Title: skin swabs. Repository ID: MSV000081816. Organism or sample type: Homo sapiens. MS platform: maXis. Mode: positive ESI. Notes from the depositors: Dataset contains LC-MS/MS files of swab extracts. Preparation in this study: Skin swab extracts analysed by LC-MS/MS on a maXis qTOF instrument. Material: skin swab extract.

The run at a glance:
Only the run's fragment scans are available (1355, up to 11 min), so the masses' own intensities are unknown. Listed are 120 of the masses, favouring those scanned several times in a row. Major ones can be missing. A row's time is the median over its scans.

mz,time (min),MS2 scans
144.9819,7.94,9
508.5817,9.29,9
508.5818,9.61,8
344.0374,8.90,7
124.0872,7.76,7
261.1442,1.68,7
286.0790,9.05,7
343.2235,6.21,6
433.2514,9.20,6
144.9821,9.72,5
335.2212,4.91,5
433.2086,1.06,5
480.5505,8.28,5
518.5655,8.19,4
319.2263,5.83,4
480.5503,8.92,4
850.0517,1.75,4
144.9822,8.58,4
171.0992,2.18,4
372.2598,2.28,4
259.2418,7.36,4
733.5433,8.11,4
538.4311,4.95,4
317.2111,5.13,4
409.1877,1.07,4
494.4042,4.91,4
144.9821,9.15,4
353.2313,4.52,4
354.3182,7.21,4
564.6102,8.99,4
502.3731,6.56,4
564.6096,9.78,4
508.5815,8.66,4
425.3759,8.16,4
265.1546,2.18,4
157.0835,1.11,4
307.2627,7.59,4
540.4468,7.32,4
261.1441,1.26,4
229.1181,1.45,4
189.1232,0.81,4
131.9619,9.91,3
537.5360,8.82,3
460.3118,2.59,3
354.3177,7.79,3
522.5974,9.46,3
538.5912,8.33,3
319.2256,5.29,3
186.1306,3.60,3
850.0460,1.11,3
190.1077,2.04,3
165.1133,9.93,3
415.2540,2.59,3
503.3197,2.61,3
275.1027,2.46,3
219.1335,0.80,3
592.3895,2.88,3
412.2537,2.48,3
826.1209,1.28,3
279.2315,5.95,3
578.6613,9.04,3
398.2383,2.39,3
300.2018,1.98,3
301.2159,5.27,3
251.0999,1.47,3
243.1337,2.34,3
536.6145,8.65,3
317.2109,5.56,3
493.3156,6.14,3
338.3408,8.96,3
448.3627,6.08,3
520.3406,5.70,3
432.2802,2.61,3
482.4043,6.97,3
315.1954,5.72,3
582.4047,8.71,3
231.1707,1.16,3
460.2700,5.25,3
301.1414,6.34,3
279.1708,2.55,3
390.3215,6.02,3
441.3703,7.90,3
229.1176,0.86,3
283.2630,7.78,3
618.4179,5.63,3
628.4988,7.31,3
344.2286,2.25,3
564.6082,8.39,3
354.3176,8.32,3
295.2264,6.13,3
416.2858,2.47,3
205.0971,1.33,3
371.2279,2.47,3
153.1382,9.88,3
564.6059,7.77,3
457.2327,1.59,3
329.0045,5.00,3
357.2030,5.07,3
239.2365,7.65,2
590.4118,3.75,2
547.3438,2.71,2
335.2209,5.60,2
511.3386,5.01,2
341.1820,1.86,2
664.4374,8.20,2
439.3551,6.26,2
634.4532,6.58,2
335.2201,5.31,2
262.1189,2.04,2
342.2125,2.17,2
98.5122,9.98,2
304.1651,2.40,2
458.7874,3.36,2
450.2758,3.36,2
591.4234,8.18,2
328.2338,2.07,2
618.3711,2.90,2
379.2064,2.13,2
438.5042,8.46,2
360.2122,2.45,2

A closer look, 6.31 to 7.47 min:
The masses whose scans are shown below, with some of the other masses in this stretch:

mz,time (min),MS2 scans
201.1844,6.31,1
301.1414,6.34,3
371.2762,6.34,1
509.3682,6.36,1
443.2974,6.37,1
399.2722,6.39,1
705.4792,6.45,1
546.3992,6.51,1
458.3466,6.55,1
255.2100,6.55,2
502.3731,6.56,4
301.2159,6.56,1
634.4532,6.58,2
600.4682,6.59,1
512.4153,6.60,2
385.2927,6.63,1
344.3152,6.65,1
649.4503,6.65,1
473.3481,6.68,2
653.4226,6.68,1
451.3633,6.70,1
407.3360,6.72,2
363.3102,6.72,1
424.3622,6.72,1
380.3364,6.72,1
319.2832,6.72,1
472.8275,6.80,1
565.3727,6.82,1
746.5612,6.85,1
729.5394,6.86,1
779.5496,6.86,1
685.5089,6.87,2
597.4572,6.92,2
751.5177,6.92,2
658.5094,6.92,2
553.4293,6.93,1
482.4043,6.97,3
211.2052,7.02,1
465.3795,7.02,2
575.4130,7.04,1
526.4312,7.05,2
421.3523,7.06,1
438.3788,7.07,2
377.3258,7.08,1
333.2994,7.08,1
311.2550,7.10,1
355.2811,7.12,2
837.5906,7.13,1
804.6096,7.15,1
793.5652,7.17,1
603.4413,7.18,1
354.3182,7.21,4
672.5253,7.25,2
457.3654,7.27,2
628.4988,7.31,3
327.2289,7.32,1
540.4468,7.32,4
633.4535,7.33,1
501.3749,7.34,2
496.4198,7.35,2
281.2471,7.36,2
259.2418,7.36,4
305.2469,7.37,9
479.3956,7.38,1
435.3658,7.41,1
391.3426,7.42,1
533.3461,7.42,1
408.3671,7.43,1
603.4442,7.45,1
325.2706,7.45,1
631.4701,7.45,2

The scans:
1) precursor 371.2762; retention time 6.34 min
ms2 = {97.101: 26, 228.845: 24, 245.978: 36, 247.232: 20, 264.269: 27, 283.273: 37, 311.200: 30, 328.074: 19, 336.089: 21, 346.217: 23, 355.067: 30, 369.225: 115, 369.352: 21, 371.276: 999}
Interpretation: Fragments with one fitting formula: 97.101 C7H13+.

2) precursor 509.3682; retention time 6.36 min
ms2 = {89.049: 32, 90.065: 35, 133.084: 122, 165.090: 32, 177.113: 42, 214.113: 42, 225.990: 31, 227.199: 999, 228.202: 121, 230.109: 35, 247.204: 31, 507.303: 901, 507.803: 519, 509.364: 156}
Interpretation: [M+H]+ of C26H52O9; a weak lead is CCCCCCCCCCCC(=O)OCCOCCOCCOCCOCCOCCOCCO or something close to it. Much of the strong signal is not assigned to this ion.

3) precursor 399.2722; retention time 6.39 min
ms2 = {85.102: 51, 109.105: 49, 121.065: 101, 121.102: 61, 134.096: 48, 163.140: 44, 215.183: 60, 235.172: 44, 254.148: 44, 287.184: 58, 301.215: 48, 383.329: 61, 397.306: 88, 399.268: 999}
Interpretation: Fragments with one fitting formula: 121.102 C9H13+, 85.102 C6H13+.

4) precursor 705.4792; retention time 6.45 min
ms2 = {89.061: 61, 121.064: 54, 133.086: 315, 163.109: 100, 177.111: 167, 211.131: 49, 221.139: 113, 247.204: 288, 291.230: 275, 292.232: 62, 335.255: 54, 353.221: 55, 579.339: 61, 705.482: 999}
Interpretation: Ion formula probably C37H69O12+. Confidence 0.67.
Candidates for C37H68O12 [M+H]+, with the chance of each:
- CCCCCCCCCc1ccc(OCCOCCOCCOCCOCCOCCOCCOCCOCCOCCOCCO)cc1: 34%
- CCCCCCC(C)(C)c1ccc(OCCOCCOCCOCCOCCOCCOCCOCCOCCOCCOCCO)cc1: 10%
- other: 56%
Annotated peaks:
- 89.061: C4H9O2+
- 121.064: C8H9O+
- 133.086: C6H13O3+
- 177.111: C8H17O4+
- 211.131: C12H19O3+
- 221.139: C10H21O5+
- 247.204: C17H27O+
- 291.230: C19H31O2+
- 335.255: C21H35O3+
- 579.339: C28H51O12+
- 705.482: C37H69O12+ precursor

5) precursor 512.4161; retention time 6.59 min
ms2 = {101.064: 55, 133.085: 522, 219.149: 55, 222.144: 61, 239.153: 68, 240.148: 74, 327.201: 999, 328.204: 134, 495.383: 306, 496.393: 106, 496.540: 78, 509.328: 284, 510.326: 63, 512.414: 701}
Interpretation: Likely formula C26H54O8 ([M+NH4]+, ion C26H58NO8+). Confidence 0.75.
Candidates for C26H54O8 [M+NH4]+, with the chance of each:
- Dodecylheptaglycol, CCCCCCCCCCCCOCCOCCOCCOCCOCCOCCOCCO: 38%
- other: 62%
Annotated peaks:
- 133.085: C6H13O3+
- 327.201: C14H31O8+
- 495.383: C26H55O8+ loss of NH3
- 512.414: C26H58NO8+ precursor

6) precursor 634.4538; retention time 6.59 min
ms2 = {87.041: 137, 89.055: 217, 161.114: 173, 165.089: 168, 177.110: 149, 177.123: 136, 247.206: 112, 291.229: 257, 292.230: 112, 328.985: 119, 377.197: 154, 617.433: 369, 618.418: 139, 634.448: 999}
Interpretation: The ion is C33H64NO10+. This scan alone may not settle the call.

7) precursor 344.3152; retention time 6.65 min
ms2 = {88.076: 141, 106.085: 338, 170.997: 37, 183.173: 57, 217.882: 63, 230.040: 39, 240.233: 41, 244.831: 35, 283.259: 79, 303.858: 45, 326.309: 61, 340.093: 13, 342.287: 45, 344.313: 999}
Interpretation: Candidate ion formulas, none certain: C20H42NO3+ 0.63. If right, neutral C20H41NO3, [M+H]+. Under C20H42NO3+: assigned product ions: 326.309 C20H40NO2+, 240.233 C15H30NO+, 183.173 C12H23O+, 106.085 C4H12NO2+, 88.076 C4H10NO+.

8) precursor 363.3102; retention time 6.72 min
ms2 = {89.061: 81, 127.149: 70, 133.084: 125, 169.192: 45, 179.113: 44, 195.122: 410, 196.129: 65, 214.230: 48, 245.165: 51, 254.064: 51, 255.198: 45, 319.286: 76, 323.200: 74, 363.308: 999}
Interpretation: The ion is C20H43O5+. Confidence 0.93. Likely class: Organooxygen compounds. Possibly formed in the source.
Annotated peaks:
- 127.149: C9H19+
- 195.122: C8H19O5+
- 319.286: C18H39O4+ loss of C2H4O
- 363.308: C20H43O5+ precursor

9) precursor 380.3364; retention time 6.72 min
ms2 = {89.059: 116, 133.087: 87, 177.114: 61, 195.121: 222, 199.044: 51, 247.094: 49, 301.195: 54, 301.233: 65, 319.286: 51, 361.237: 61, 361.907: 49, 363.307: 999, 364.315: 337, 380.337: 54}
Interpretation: Likely 3,6,9,12-Tetraoxatetracosan-1-ol, CCCCCCCCCCCCOCCOCCOCCOCCO or a close isomer (C20H42O5, [M+NH4]+). Confidence 0.81. Likely class: Organooxygen compounds.
Annotated peaks:
- 195.121: C8H19O5+
- 319.286: C18H39O4+ loss of C2H7NO
- 363.307: C20H43O5+ loss of NH3
- 380.337: C20H46NO5+ precursor

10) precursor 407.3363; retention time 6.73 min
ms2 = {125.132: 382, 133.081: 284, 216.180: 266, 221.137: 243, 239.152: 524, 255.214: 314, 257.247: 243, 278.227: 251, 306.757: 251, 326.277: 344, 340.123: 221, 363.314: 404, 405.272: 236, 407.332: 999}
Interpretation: The ion is C22H47O6+. This scan alone may not settle the call. Much of the strong signal is not assigned to this ion.

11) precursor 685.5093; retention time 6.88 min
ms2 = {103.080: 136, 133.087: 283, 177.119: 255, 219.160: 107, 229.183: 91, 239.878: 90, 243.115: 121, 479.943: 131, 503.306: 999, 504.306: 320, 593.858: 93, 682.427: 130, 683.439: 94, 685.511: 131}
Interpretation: Likely formula C35H72O12 ([M+H]+, ion C35H73O12+). This scan alone may not settle the call. Confidence 0.79.
Candidates for C35H72O12 [M+H]+, with the chance of each:
- CCCCCCCCCCCCCOCCOCCOCCOCCOCCOCCOCCOCCOCCOCCOCCO: 10%
- CCCCCCCCCCCC(C)OCCOCCOCCOCCOCCOCCOCCOCCOCCOCCOCCO (in silico): 6%
- other: 84%
Annotated peaks:
- 133.087: C6H13O3+
- 219.160: C11H23O4+
- 243.115: C19H15+
- 503.306: C22H47O12+
- 685.511: C35H73O12+ precursor

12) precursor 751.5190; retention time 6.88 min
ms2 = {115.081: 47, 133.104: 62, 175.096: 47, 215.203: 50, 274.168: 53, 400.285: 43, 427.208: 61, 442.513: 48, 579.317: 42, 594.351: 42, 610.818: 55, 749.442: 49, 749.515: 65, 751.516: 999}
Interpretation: Ion formula probably C37H76NaO13+. This ion alone may not settle the call.

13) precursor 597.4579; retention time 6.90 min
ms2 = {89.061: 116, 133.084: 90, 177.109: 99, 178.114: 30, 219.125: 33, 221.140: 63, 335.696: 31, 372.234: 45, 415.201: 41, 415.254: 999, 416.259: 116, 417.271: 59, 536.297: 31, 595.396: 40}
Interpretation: Likely formula C31H64O10 ([M+H]+, ion C31H65O10+). Confidence 0.89. Likely class: Organooxygen compounds.
Candidates for C31H64O10 [M+H]+, with the chance of each:
- CCCCCCCCCCCC(C)OCCOCCOCCOCCOCCOCCOCCOCCOCCO (in silico): 7%
- CCCCCCCCCCCCCOCCOCCOCCOCCOCCOCCOCCOCCOCCO: 6%
- CCCCCCCC(CCCCC)OCCOCCOCCOCCOCCOCCOCCOCCOCCO: 4%
- other: 83%
Annotated peaks:
- 89.061: C4H9O2+
- 133.084: C6H13O3+
- 221.140: C10H21O5+
- 415.254: C18H39O10+

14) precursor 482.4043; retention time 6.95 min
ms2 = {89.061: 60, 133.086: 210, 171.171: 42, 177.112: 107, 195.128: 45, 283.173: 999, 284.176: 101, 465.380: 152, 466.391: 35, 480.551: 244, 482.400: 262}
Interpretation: Likely formula C25H52O7 ([M+NH4]+, ion C25H56NO7+). Confidence 0.89. Likely class: Organooxygen compounds.
Candidates for C25H52O7 [M+NH4]+, with the chance of each:
- CCCCCCCCCCCCCOCCOCCOCCOCCOCCOCCO: 22%
- CCCCCCCCCCCC(C)OCCOCCOCCOCCOCCOCCO (in silico): 10%
- other: 68%
Annotated peaks:
- 283.173: C12H27O7+
- 465.380: C25H53O7+ loss of NH3
- 482.400: C25H56NO7+ precursor

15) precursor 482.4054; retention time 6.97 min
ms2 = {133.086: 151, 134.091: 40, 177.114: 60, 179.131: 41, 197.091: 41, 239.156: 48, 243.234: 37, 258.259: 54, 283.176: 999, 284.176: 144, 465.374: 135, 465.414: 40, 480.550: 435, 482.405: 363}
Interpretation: Likely formula C25H52O7 ([M+NH4]+, ion C25H56NO7+). Confidence 0.88. Likely class: Organooxygen compounds. This scan alone may not settle the call.
Candidates for C25H52O7 [M+NH4]+, with the chance of each:
- CCCCCCCCCCCCCOCCOCCOCCOCCOCCOCCO: 20%
- CCCCCCCCCCCC(C)OCCOCCOCCOCCOCCOCCO (in silico): 9%
- other: 71%
Annotated peaks:
- 283.176: C12H27O7+
- 465.374: C25H53O7+ loss of NH3
- 482.405: C25H56NO7+ precursor

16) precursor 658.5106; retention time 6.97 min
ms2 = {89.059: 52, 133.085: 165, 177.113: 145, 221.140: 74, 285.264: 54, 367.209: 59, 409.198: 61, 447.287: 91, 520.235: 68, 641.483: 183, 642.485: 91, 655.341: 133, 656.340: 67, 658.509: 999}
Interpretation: Ion formula probably C33H72NO11+.

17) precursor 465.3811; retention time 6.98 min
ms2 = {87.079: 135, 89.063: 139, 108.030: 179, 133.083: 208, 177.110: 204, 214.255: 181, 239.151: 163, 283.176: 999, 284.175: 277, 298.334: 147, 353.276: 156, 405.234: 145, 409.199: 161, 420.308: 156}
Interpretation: Appears at about the same time as scan 14, and together they fit one molecule, C25H52O7, as [M+NH4]+ there and [M+H]+ here. That would make the ion C25H53O7+.

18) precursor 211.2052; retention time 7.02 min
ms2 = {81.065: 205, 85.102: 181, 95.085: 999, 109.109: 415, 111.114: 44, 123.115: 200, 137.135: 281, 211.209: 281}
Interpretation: The ion is C14H27O+. Confidence 0.99.
Annotated peaks:
- 85.102: C6H13+
- 95.085: C7H11+
- 123.115: C9H15+ loss of C5H12O

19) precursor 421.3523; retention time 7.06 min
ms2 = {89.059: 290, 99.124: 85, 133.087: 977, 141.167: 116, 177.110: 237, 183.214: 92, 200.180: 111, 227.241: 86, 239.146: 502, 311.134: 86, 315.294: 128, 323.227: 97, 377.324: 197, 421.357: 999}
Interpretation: Likely formula C23H48O6 ([M+H]+, ion C23H49O6+). Confidence 0.96. Likely class: Organooxygen compounds.
Candidates for C23H48O6 [M+H]+, with the chance of each:
- 2-[2-[2-[2-(2-tridecoxyethoxy)ethoxy]ethoxy]ethoxy]ethanol, CCCCCCCCCCCCCOCCOCCOCCOCCOCCO: 38%
- CCCCCCCOCCOCCOCCOCCOCCOCCCCCC: 4%
- CCCCCCCCOCCOCCOCCOCCOCCOCCCCC: 4%
- other: 54%
Annotated peaks:
- 239.146: C10H23O6+
- 377.324: C21H45O5+ loss of C2H4O
- 421.357: C23H49O6+ precursor

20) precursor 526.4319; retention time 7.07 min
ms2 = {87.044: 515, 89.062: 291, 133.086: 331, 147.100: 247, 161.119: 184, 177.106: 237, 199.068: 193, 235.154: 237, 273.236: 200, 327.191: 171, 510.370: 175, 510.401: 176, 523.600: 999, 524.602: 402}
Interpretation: Ion formula probably C27H60NO8+. This scan alone may not settle the call.

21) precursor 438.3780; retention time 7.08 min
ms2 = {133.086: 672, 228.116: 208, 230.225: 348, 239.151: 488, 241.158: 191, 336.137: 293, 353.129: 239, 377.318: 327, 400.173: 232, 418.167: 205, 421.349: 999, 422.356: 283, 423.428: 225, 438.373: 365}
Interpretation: Comes out with scan 19, and the two masses fit one molecule, C23H48O6, as [M+H]+ there and [M+NH4]+ here. That would make the ion C23H52NO6+.

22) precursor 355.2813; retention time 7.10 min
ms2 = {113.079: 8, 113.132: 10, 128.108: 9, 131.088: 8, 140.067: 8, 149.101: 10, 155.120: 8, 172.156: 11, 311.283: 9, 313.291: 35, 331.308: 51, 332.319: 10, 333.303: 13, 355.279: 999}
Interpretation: Ion formula probably C21H39O4+. This scan alone may not settle the call.

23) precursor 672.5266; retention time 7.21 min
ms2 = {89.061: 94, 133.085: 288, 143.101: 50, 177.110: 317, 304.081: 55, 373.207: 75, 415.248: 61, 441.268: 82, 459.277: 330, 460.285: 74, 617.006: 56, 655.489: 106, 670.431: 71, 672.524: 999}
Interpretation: Ion formula probably C34H74NO11+.

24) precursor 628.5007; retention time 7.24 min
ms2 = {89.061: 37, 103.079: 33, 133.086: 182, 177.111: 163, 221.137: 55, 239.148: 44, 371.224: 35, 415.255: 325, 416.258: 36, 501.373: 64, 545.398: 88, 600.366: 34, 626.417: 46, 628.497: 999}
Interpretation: [M+NH4]+ of C32H66O10; a weak lead is CCCCCCCCCCCCCCOCCOCCOCCOCCOCCOCCOCCOCCOCCO or something close to it. Confidence 0.68.
Annotated peaks:
- 89.061: C4H9O2+
- 133.086: C6H13O3+
- 177.111: C8H17O4+
- 221.137: C10H21O5+
- 239.148: C10H23O6+
- 371.224: C16H35O9+
- 415.255: C18H39O10+
- 628.497: C32H70NO10+ precursor

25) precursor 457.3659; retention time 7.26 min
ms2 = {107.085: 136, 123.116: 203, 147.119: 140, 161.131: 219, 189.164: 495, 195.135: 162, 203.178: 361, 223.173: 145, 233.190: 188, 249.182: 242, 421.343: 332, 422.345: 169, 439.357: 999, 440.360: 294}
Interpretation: The ion is C30H49O3+. Confidence 0.97.
Candidates for C30H48O3 [M+H]+, with the chance of each:
- Oleanolic Acid (Caryophyllin), CC1(C)CC(C(=O)O)C2CCC3(C)C(=CCC4C5(C)CCC(O)C(C)(C)C5CCC43C)C2C1: 5%
- C=C(C)C1CCC2(C)C(CCC3C4C5OCC4(CCC5(C)C)CCC32C)C1(C)CCC(=O)O: 4%
- CC1(C)CCC23CCC4(C)C(CCC5C6(C)CCC(=O)OC(C)(C)C6CCC54C)C2C1OC3: 3%
- other: 88%
Annotated peaks:
- 107.085: C8H11+
- 123.116: C9H15+
- 161.131: C12H17+
- 189.164: C14H21+
- 195.135: C12H19O2+
- 203.178: C15H23+
- 233.190: C16H25O+
- 249.182: C16H25O2+
- 421.343: C30H45O+ loss of 2 H2O
- 439.357: C30H47O2+ loss of H2O

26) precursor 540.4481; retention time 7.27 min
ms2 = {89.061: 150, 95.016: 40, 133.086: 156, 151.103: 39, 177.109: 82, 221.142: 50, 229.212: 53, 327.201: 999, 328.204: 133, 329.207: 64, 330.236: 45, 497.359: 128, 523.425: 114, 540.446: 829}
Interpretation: Likely formula C28H58O8 ([M+NH4]+, ion C28H62NO8+). Confidence 0.80.
Candidates for C28H58O8 [M+NH4]+, with the chance of each:
- CCCCCCCCCCCCCCOCCOCCOCCOCCOCCOCCOCCO: 10%
- CCCCCCCCCCCCC(C)OCCOCCOCCOCCOCCOCCOCCO (in silico): 4%
- other: 86%
Annotated peaks:
- 327.201: C14H31O8+
- 523.425: C28H59O8+ loss of NH3
- 540.446: C28H62NO8+ precursor

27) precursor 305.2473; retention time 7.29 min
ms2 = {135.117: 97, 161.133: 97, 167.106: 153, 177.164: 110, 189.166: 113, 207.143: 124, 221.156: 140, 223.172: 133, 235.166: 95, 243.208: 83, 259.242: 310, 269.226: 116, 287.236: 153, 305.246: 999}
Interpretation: The ion is C20H33O2+. Confidence 1.00.
Annotated peaks:
- 135.117: C10H15+
- 161.133: C12H17+
- 167.106: C10H15O2+
- 177.164: C13H21+
- 189.166: C14H21+
- 221.156: C14H21O2+ loss of C6H12
- 243.208: C18H27+ loss of C2H6O2
- 259.242: C19H31+ loss of CH2O2
- 269.226: C20H29+ loss of 2 H2O
- 287.236: C20H31O+ loss of H2O
- 305.246: C20H33O2+ precursor

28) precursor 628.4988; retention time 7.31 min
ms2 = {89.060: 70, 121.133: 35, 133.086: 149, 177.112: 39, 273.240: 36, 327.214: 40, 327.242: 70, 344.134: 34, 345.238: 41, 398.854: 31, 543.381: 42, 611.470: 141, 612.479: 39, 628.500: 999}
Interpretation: Ion formula probably C32H70NO10+.

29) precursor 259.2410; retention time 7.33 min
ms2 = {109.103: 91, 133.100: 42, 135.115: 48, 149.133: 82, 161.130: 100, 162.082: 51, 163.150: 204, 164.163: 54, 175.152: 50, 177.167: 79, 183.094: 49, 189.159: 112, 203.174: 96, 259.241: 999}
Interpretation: The ion is C19H31+. This scan alone may not settle the call.

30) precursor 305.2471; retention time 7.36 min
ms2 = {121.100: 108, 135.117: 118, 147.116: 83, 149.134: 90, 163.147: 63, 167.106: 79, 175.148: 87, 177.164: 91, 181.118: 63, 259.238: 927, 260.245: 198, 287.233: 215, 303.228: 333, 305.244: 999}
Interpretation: The ion is C20H33O2+.

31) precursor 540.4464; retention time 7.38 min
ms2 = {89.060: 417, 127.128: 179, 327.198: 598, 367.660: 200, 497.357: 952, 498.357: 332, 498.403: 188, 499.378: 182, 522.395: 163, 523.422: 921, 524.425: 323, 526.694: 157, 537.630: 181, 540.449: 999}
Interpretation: Ion formula probably C28H62NO8+. This scan alone may not settle the call. Much of the strong signal is not assigned to this ion.

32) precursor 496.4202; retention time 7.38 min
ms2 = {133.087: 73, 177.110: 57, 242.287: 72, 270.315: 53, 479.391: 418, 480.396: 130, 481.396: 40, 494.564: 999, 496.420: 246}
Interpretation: Likely formula C26H54O7 ([M+NH4]+, ion C26H58NO7+). Much of the strong signal is not assigned to this ion.

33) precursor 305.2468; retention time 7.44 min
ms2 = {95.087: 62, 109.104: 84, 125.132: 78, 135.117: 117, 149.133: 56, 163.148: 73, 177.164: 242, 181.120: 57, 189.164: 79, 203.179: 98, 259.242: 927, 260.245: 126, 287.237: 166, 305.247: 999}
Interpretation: Ion formula probably C20H33O2+. This scan alone may not settle the call. Confidence 0.87.
Annotated peaks:
- 125.132: C9H17+
- 135.117: C10H15+
- 149.133: C11H17+
- 163.148: C12H19+
- 177.164: C13H21+
- 181.120: C11H17O2+
- 189.164: C14H21+
- 203.179: C15H23+
- 259.242: C19H31+ loss of CH2O2
- 287.237: C20H31O+ loss of H2O
- 305.247: C20H33O2+ precursor

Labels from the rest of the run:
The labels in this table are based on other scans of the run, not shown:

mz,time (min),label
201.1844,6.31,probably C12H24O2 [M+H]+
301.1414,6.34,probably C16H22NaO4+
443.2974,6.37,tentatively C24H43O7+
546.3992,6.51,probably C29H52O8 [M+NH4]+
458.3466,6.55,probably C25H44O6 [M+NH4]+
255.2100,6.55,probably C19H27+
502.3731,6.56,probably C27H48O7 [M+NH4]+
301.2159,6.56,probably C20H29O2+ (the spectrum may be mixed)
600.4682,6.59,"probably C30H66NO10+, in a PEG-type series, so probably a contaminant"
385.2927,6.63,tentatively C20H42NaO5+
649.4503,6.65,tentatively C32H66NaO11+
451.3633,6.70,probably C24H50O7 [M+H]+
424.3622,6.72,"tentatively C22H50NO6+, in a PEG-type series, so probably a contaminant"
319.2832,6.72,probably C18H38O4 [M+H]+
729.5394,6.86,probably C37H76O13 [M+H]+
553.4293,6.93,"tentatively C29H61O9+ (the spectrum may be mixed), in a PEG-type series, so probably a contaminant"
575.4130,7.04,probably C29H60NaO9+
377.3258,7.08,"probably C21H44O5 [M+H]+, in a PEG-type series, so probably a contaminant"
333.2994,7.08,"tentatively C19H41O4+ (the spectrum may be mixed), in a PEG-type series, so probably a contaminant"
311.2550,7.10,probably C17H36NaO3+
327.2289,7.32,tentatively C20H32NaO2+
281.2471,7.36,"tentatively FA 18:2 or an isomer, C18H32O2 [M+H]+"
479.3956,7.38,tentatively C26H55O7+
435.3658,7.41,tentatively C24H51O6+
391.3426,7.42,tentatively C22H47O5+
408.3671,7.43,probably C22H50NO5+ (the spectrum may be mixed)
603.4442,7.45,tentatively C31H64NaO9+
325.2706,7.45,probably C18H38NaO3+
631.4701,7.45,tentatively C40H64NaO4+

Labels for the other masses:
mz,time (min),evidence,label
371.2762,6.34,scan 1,unknown
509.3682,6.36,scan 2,"tentatively CCCCCCCCCCCC(=O)OCCOCCOCCOCCOCCOCCOCCO or an isomer, C26H52O9 [M+H]+ (the spectrum may be mixed), usually a lab contaminant"
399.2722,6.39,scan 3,unknown
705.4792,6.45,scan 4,tentatively C37H69O12+
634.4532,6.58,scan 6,probably C33H64NO10+
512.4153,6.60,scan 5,"probably C26H54O8 [M+NH4]+, in a PEG-type series, so probably a contaminant"
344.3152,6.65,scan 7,unknown
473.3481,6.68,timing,probably [M+Na]+ of the molecule that gives 451.3633 (C24H50O7)
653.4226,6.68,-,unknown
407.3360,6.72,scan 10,probably C22H47O6+ (the spectrum may be mixed)
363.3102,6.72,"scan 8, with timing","probably [M+H]+ of the molecule that gives 380.3364 (likely 3,6,9,12-Tetraoxatetracosan-1-ol or an isomer), usually a lab contaminant"
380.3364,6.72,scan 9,"likely 3,6,9,12-Tetraoxatetracosan-1-ol or an isomer, C20H42O5 [M+NH4]+, usually a lab contaminant"
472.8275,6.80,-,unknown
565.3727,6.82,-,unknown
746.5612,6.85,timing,probably [M+NH4]+ of the molecule that gives 729.5394 (C37H76O13)
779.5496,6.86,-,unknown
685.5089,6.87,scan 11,probably C35H72O12 [M+H]+
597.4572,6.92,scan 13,"probably C31H64O10 [M+H]+, in a PEG-type series, so probably a contaminant"
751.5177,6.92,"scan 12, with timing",probably [M+Na]+ of the molecule that gives 729.5394 (C37H76O13)
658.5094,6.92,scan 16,tentatively C33H72NO11+
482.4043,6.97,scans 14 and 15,probably C25H52O7 [M+NH4]+
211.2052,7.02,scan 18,C14H27O+
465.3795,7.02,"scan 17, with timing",probably [M+H]+ of the molecule that gives 482.4043 (C25H52O7)
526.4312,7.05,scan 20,tentatively C27H60NO8+
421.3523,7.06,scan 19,"probably C23H48O6 [M+H]+, in a PEG-type series, so probably a contaminant"
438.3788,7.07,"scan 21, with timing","probably [M+NH4]+ of the molecule that gives 421.3523 (C23H48O6), in a PEG-type series, so probably a contaminant"
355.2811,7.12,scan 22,tentatively C21H39O4+
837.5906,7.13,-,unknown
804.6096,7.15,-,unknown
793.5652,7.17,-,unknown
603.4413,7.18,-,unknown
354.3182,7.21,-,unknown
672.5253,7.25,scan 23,tentatively C34H74NO11+
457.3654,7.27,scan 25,C30H49O3+
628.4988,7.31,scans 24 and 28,"tentatively CCCCCCCCCCCCCCOCCOCCOCCOCCOCCOCCOCCOCCOCCO or an isomer, C32H66O10 [M+NH4]+, usually a lab contaminant"
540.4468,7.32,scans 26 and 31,probably C28H58O8 [M+NH4]+
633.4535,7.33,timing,"probably [M+Na]+ of the molecule that gives 628.4988 (tentatively CCCCCCCCCCCCCCOCCOCCOCCOCCOCCOCCOCCOCCOCCO or an isomer), usually a lab contaminant"
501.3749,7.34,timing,probably [M+Na]+ of the molecule that gives 496.4198 (C26H54O7)
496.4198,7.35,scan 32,probably C26H54O7 [M+NH4]+ (the spectrum may be mixed)
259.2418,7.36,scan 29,probably C19H31+
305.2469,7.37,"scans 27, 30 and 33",C20H33O2+
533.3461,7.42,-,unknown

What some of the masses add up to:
- At 6.70 min, 2 masses probably come from one molecule, C24H50O7: 451.3633 [M+H]+ and 473.3481 [M+Na]+.
- At 6.72 min, 2 masses probably come from one molecule, likely 3,6,9,12-Tetraoxatetracosan-1-ol or an isomer (C20H42O5), usually a lab contaminant: 380.3364 [M+NH4]+ and 363.3102 [M+H]+.
- At 6.86 min, 3 masses probably come from one molecule, C37H76O13: 729.5394 [M+H]+, 751.5177 [M+Na]+ and 746.5612 [M+NH4]+.
- At 6.97 min, 2 masses probably come from one molecule, C25H52O7: 482.4043 [M+NH4]+ and 465.3795 [M+H]+.
- At 7.06 min, 2 masses probably come from one molecule, C23H48O6, in a PEG-type series, so probably a contaminant: 421.3523 [M+H]+ and 438.3788 [M+NH4]+.
- At 7.31 min, 2 masses probably come from one molecule, tentatively CCCCCCCCCCCCCCOCCOCCOCCOCCOCCOCCOCCOCCOCCO or an isomer (C32H66O10), usually a lab contaminant: 628.4988 [M+NH4]+ and 633.4535 [M+Na]+.
- At 7.35 min, 2 masses probably come from one molecule, C26H54O7: 496.4198 [M+NH4]+ and 501.3749 [M+Na]+.